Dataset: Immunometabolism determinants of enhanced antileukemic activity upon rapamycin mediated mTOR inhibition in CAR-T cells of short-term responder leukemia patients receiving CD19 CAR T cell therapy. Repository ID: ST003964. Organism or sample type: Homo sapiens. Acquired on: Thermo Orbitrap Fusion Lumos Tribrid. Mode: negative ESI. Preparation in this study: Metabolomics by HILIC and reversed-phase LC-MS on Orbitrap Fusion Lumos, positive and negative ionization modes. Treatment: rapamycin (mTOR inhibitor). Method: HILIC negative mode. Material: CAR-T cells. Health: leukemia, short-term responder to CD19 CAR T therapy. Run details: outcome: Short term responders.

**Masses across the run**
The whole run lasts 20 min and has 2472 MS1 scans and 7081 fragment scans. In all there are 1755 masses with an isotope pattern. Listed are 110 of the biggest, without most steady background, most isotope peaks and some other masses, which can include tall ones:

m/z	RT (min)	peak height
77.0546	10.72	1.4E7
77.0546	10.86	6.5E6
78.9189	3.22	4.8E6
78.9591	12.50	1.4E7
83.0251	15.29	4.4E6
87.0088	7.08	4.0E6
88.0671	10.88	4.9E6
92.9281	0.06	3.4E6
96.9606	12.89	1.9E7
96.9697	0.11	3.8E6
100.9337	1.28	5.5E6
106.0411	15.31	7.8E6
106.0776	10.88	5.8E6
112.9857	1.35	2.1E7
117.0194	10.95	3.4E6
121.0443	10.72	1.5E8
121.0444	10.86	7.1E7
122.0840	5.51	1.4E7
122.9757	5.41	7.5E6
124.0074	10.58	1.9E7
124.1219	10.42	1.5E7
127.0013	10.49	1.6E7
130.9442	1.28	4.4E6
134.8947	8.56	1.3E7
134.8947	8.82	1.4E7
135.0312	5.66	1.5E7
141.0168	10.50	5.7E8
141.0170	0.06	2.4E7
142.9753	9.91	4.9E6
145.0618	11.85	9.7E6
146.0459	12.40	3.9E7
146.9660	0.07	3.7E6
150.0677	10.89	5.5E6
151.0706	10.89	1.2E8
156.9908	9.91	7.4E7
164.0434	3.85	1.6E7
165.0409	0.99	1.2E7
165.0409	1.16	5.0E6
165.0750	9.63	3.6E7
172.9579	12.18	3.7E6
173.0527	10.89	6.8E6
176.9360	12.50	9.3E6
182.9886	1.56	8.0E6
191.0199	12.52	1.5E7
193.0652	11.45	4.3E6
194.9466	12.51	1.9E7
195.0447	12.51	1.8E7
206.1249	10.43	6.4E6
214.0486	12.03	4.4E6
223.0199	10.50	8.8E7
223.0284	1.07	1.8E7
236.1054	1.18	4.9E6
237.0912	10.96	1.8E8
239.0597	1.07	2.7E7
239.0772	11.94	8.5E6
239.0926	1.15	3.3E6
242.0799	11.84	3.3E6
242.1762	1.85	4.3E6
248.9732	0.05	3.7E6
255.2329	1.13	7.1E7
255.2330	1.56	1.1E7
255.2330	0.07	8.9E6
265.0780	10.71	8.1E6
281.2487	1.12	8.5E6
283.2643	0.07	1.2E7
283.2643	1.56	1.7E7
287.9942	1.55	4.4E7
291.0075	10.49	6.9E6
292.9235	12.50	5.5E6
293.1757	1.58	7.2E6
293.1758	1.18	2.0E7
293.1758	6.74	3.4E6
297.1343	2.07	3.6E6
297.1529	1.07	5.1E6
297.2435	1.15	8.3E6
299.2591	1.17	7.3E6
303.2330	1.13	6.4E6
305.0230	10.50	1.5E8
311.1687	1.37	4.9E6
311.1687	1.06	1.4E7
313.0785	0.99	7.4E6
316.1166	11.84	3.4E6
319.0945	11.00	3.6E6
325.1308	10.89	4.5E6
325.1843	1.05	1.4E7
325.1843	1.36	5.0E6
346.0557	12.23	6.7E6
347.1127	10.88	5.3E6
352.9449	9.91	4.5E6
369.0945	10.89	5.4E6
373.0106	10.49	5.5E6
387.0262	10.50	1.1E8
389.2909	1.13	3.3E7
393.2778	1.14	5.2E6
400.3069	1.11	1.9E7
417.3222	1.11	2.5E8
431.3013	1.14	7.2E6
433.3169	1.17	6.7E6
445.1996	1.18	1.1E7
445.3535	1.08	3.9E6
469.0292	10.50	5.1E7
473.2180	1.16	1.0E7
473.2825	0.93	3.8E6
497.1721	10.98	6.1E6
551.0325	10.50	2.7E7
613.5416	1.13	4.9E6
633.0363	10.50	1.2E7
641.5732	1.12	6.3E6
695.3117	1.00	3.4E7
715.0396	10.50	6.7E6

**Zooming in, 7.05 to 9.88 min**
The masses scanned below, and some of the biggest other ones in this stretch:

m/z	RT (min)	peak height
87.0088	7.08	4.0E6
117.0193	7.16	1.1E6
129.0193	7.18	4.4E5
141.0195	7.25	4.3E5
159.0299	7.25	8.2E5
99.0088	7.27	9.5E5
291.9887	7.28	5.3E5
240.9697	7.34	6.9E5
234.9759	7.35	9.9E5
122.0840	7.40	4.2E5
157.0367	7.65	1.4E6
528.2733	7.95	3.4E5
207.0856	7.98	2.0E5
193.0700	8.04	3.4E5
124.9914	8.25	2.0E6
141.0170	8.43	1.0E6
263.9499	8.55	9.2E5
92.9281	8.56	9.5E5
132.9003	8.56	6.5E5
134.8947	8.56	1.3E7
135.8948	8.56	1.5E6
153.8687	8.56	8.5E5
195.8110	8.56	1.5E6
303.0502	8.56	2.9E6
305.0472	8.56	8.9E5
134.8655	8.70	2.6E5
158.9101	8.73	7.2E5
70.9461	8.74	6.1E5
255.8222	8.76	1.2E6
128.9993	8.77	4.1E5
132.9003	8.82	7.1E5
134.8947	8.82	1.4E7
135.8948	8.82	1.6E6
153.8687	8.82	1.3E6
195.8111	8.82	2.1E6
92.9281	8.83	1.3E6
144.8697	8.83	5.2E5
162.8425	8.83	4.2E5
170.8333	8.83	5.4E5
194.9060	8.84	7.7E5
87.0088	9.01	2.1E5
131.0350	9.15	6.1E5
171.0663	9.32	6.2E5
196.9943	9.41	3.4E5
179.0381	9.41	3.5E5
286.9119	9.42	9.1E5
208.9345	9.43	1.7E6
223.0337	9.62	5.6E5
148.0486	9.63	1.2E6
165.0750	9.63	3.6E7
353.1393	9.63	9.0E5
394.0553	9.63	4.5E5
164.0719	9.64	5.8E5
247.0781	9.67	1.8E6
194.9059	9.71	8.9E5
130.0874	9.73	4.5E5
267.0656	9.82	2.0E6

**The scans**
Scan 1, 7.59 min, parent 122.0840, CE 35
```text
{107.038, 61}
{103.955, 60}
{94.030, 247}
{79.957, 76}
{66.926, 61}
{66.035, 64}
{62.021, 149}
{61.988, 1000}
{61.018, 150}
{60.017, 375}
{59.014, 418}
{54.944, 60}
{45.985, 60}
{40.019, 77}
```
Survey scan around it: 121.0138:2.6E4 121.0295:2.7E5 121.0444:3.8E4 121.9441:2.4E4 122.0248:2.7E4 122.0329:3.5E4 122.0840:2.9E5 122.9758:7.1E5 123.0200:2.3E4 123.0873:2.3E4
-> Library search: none. No confident formula. Small ions: 66.035 C4H4N-.

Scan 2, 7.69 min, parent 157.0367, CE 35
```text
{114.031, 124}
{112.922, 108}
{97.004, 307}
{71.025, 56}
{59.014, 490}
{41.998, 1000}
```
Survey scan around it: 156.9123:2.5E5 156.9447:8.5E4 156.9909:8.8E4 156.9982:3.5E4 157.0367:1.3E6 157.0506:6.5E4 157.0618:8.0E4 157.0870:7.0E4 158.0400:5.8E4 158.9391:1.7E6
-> [M-H]- of C4H6N4O3, probably Allantoin, NC(=O)NC1N=C(O)N=C1O.
Annotated peaks:
- 41.998 CNO- cyanate
- 59.014 C2H3O2- loss of C2H2N4O
- 71.025 C2H3N2O- loss of C2H2N2O2
- 97.004 C3HN2O2- loss of CH4N2O
- 114.031 C3H4N3O2- loss of HNCO
Candidates for C4H6N4O3 [M-H]-, with the chance of each:
- 0.72 Allantoin, NC(=O)NC1N=C(O)N=C1O
- 0.08 (5-hydroxy-2-oxo-1H-imidazol-3-yl)urea, NC(=O)Nn1cc(O)[nH]c1=O
- 0.04 (4-hydroxy-2-oxo-1H-imidazol-3-yl)urea, NC(=O)Nn1c(O)c[nH]c1=O
- 0.03 6-amino-5-hydroxyimino-1,3-diazinane-2,4-dione, NC1NC(=O)NC(=O)C1=NO
- 0.13 other

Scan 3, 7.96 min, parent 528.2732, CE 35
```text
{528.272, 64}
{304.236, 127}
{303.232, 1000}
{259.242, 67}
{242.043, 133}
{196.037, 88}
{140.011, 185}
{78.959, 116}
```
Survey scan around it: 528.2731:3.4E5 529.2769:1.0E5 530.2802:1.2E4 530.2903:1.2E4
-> Likely formula C26H44NO8P ([M-H]-, ion C26H43NO8P-).
Annotated peaks:
- 78.959 O3P-
- 140.011 C2H7NO4P-
- 196.037 C5H11NO5P-
- 242.043 C6H13NO7P-
- 259.242 C19H31-
- 303.232 C20H31O2-
- 528.272 precursor
Candidates for C26H44NO8P [M-H]-, with the chance of each:
- 0.12 CCCCCC=CCC=CCC=CCC=CCCCC(=O)OC(COC=O)COP(=O)(O)OCCN (in silico)
- 0.06 CCCCCC=CCC=CCC=CCC=CCCCC(=O)OCC(COP(=O)(O)OCCN)OC=O (in silico)
- 0.82 other

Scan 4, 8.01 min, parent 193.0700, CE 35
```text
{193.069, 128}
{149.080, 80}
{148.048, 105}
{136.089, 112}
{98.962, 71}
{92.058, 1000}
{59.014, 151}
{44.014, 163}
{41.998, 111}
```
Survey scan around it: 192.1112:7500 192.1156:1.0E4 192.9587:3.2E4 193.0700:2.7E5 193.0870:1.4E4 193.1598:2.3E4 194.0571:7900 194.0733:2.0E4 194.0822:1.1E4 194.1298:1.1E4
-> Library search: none. No confident formula. Losses from the precursor: CH3NO to 148.048. Small ions: 59.014 C2H3O2-.

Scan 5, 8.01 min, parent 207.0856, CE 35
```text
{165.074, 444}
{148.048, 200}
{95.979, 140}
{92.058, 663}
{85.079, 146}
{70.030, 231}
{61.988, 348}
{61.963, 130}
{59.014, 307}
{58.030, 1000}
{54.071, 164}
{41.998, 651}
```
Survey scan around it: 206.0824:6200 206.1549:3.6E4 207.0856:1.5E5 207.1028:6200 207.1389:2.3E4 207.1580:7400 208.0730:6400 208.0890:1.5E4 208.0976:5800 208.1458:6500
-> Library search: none. No confident formula. Losses from the precursor: C2H2O to 165.074. Small ions: 70.030 C3H4NO-, 59.014 C2H3O2-, 58.030 C2H4NO-.

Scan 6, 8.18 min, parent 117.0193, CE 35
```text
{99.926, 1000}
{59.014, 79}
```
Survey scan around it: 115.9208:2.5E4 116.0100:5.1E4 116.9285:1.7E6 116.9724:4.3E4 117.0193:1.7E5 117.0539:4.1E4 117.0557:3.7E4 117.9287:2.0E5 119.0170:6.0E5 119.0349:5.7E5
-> Ion formula C4H5O4-; adduct and structure open. Some main peaks are unassigned, so the spectrum may be mixed. The spectrum may be mixed.

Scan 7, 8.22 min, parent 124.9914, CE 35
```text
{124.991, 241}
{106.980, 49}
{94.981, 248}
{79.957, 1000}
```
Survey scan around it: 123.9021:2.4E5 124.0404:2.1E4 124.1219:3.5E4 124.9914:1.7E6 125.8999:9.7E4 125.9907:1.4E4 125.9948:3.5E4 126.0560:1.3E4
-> [M-H]- of C2H6O4S, probably Isethionic acid, O=S(=O)(O)CCO.
Annotated peaks:
- 94.981 CH3O3S- loss of CH2O
- 106.980 C2H3O3S- loss of H2O
- 124.991 precursor
Candidates for C2H6O4S [M-H]-, with the chance of each:
- 0.89 Isethionic acid, O=S(=O)(O)CCO
- 0.11 other

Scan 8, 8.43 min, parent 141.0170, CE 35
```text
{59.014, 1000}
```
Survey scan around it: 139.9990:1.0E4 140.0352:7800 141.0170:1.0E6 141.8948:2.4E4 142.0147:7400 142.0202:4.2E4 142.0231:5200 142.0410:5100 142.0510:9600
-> Reads as salt cluster ion (C4H6O4Na-).

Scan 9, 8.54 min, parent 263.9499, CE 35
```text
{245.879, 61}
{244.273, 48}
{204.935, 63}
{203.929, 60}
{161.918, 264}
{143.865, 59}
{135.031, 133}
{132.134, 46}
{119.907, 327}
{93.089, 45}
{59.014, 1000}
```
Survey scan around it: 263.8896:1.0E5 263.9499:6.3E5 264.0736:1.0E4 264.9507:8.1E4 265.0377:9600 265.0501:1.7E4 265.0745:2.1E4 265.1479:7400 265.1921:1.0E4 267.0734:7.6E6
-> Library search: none. No confident formula. Small ions: 59.014 C2H3O2-.

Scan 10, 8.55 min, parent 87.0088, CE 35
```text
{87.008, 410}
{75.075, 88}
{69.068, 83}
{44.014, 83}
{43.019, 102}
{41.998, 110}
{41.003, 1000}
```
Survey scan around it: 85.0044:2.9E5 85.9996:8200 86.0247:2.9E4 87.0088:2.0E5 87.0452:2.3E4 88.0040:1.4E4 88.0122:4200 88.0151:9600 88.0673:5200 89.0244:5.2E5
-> Ion formula C3H3O3-; adduct and structure open.
Annotated peaks:
- 41.003 C2HO- loss of CH2O2
- 43.019 C2H3O- loss of CO2
- 87.008 precursor

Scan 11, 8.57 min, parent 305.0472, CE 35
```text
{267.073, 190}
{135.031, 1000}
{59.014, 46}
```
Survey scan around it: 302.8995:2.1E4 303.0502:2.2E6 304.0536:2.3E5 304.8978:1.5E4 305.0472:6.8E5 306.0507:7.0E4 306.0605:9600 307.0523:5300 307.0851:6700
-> [M+Cl]- of C10H12N4O5, probably Inosine, O=c1nc[nH]c2c1ncn2C1OC(CO)C(O)C1O. The selected precursor is its M+2 isotope peak.

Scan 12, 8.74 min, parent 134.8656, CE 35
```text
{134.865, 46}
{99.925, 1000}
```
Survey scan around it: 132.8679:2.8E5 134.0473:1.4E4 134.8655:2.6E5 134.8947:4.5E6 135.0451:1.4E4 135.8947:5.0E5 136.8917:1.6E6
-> Likely inorganic or metal-containing ion. The spectrum may be mixed.

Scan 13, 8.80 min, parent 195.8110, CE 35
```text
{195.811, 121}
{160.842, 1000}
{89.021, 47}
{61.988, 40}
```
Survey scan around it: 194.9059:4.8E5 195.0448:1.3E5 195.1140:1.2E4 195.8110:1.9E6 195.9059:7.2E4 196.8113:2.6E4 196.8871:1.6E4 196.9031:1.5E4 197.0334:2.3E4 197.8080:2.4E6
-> Likely inorganic or metal-containing ion. This scan alone may not settle the call.

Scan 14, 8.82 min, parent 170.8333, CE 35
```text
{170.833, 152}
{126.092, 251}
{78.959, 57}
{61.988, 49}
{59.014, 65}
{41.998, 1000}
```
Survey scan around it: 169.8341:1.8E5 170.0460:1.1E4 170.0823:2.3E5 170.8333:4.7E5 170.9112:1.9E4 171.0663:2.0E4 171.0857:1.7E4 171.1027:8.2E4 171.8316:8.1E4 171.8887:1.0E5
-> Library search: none. No confident formula.

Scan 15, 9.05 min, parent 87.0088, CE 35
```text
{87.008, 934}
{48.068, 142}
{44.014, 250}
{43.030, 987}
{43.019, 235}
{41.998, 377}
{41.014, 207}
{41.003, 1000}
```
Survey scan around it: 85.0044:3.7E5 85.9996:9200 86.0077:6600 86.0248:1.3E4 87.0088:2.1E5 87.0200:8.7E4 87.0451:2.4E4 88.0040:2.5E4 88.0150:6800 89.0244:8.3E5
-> Ion formula C3H3O3-; adduct and structure open.

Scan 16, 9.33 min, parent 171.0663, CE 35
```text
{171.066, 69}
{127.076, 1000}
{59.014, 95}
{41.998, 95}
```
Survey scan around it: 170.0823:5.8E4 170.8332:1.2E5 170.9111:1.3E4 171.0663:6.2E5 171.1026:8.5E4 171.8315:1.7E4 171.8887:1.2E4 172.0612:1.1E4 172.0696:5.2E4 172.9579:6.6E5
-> Likely formula C8H12O4 ([M-H]-, ion C8H11O4-). This scan alone may not settle the call.
Annotated peaks:
- 59.014 C2H3O2-
- 127.076 C7H11O2- loss of CO2
- 171.066 precursor
Candidates for C8H12O4 [M-H]-, with the chance of each:
- 0.07 3-ethyl-3,6-dimethyl-1,4-dioxane-2,5-dione, CCC1(C)OC(=O)C(C)OC1=O
- 0.03 3-methyl-6-propyl-1,4-dioxane-2,5-dione, CCCC1OC(=O)C(C)OC1=O
- 0.90 other

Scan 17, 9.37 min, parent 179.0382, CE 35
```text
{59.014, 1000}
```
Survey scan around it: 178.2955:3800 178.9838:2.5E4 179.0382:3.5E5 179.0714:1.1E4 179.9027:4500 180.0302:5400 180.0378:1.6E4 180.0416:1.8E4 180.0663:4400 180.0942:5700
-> Tentative composition C6H11O4S-.
Annotated peaks:
- 59.014 C2H3O2-

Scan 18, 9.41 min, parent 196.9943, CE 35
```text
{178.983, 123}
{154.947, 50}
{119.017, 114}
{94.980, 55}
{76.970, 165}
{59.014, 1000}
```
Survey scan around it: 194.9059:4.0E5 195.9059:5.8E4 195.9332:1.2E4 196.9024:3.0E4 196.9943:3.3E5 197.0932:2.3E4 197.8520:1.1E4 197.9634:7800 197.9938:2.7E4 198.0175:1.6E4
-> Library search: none. Candidate ion formulas, none certain: C5H9O4S2- 0.72. The first would be C5H10O4S2 as [M-H]-. Under C5H9O4S2-: fragment formulas: 178.983 C5H7O3S2-, 154.947 C2H3O4S2-, 119.017 C4H7O2S-, 94.980 CH3O3S-, 76.970 CHO2S-, 59.014 C2H3O2-. Losses from the precursor: H2O to 178.983.

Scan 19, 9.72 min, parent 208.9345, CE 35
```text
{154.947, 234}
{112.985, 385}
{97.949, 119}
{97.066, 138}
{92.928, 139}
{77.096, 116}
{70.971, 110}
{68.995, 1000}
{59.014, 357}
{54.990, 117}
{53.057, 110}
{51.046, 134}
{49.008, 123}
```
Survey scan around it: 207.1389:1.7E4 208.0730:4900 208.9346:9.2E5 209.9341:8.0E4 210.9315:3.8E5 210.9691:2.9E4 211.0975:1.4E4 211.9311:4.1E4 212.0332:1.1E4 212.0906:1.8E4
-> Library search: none. No confident formula.

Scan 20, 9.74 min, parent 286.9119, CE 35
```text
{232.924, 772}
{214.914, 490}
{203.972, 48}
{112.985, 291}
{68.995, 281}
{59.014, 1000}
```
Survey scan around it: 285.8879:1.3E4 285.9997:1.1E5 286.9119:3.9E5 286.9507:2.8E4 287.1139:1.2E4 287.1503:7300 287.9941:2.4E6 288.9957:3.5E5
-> Likely inorganic or metal-containing ion.

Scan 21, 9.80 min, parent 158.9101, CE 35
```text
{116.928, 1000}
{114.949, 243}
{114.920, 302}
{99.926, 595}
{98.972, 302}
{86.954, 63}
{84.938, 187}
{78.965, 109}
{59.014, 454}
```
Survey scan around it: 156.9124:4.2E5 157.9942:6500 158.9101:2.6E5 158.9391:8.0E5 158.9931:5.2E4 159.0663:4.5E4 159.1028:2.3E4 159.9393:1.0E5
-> Likely inorganic or metal-containing ion. The spectrum may be mixed.

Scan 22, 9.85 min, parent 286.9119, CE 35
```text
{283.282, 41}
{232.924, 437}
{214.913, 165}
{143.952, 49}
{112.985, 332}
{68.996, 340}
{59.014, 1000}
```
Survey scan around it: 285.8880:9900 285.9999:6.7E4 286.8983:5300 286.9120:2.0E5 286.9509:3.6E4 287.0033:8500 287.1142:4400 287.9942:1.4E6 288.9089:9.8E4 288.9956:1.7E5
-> Likely inorganic or metal-containing ion.

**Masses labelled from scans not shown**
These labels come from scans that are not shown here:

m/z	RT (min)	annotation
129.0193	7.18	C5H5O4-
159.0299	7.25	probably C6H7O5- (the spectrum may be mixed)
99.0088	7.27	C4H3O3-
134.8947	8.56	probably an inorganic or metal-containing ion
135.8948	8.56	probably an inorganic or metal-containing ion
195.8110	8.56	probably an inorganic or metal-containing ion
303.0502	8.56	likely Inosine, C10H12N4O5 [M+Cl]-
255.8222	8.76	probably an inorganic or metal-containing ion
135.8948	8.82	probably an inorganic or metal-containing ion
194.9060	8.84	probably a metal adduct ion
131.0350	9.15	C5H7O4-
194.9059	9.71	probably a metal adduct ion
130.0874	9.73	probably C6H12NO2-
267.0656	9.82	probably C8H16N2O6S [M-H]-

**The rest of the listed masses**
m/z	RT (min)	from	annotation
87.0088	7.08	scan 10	C3H3O3-
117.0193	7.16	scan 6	probably C4H5O4- (the spectrum may be mixed)
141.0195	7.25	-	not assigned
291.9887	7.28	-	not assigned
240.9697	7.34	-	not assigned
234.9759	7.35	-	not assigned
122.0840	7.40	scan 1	not assigned
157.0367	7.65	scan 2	likely Allantoin, C4H6N4O3 [M-H]-
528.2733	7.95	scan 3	probably C26H44NO8P [M-H]-
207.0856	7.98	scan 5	not assigned
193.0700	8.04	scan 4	not assigned
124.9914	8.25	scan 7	likely Isethionic acid, C2H6O4S [M-H]-
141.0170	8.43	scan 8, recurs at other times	probably a salt cluster ion (perhaps background, or a peak's tail)
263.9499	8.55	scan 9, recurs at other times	not assigned (perhaps background, or a peak's tail)
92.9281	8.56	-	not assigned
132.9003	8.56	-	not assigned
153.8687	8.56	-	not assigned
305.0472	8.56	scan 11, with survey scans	probably an isotope peak of 303.0502
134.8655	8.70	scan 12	probably an inorganic or metal-containing ion
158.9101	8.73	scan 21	probably an inorganic or metal-containing ion
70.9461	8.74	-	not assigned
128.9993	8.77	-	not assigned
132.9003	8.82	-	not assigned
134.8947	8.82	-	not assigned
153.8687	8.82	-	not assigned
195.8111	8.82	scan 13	probably an inorganic or metal-containing ion
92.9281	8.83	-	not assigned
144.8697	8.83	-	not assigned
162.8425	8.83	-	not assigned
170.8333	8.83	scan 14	not assigned
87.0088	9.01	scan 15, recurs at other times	probably C3H3O3- (perhaps background, or a peak's tail)
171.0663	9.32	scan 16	probably C8H12O4 [M-H]-
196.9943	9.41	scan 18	not assigned
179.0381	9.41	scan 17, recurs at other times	tentatively C6H11O4S- (perhaps background, or a peak's tail)
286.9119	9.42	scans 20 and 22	probably an inorganic or metal-containing ion
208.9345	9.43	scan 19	not assigned
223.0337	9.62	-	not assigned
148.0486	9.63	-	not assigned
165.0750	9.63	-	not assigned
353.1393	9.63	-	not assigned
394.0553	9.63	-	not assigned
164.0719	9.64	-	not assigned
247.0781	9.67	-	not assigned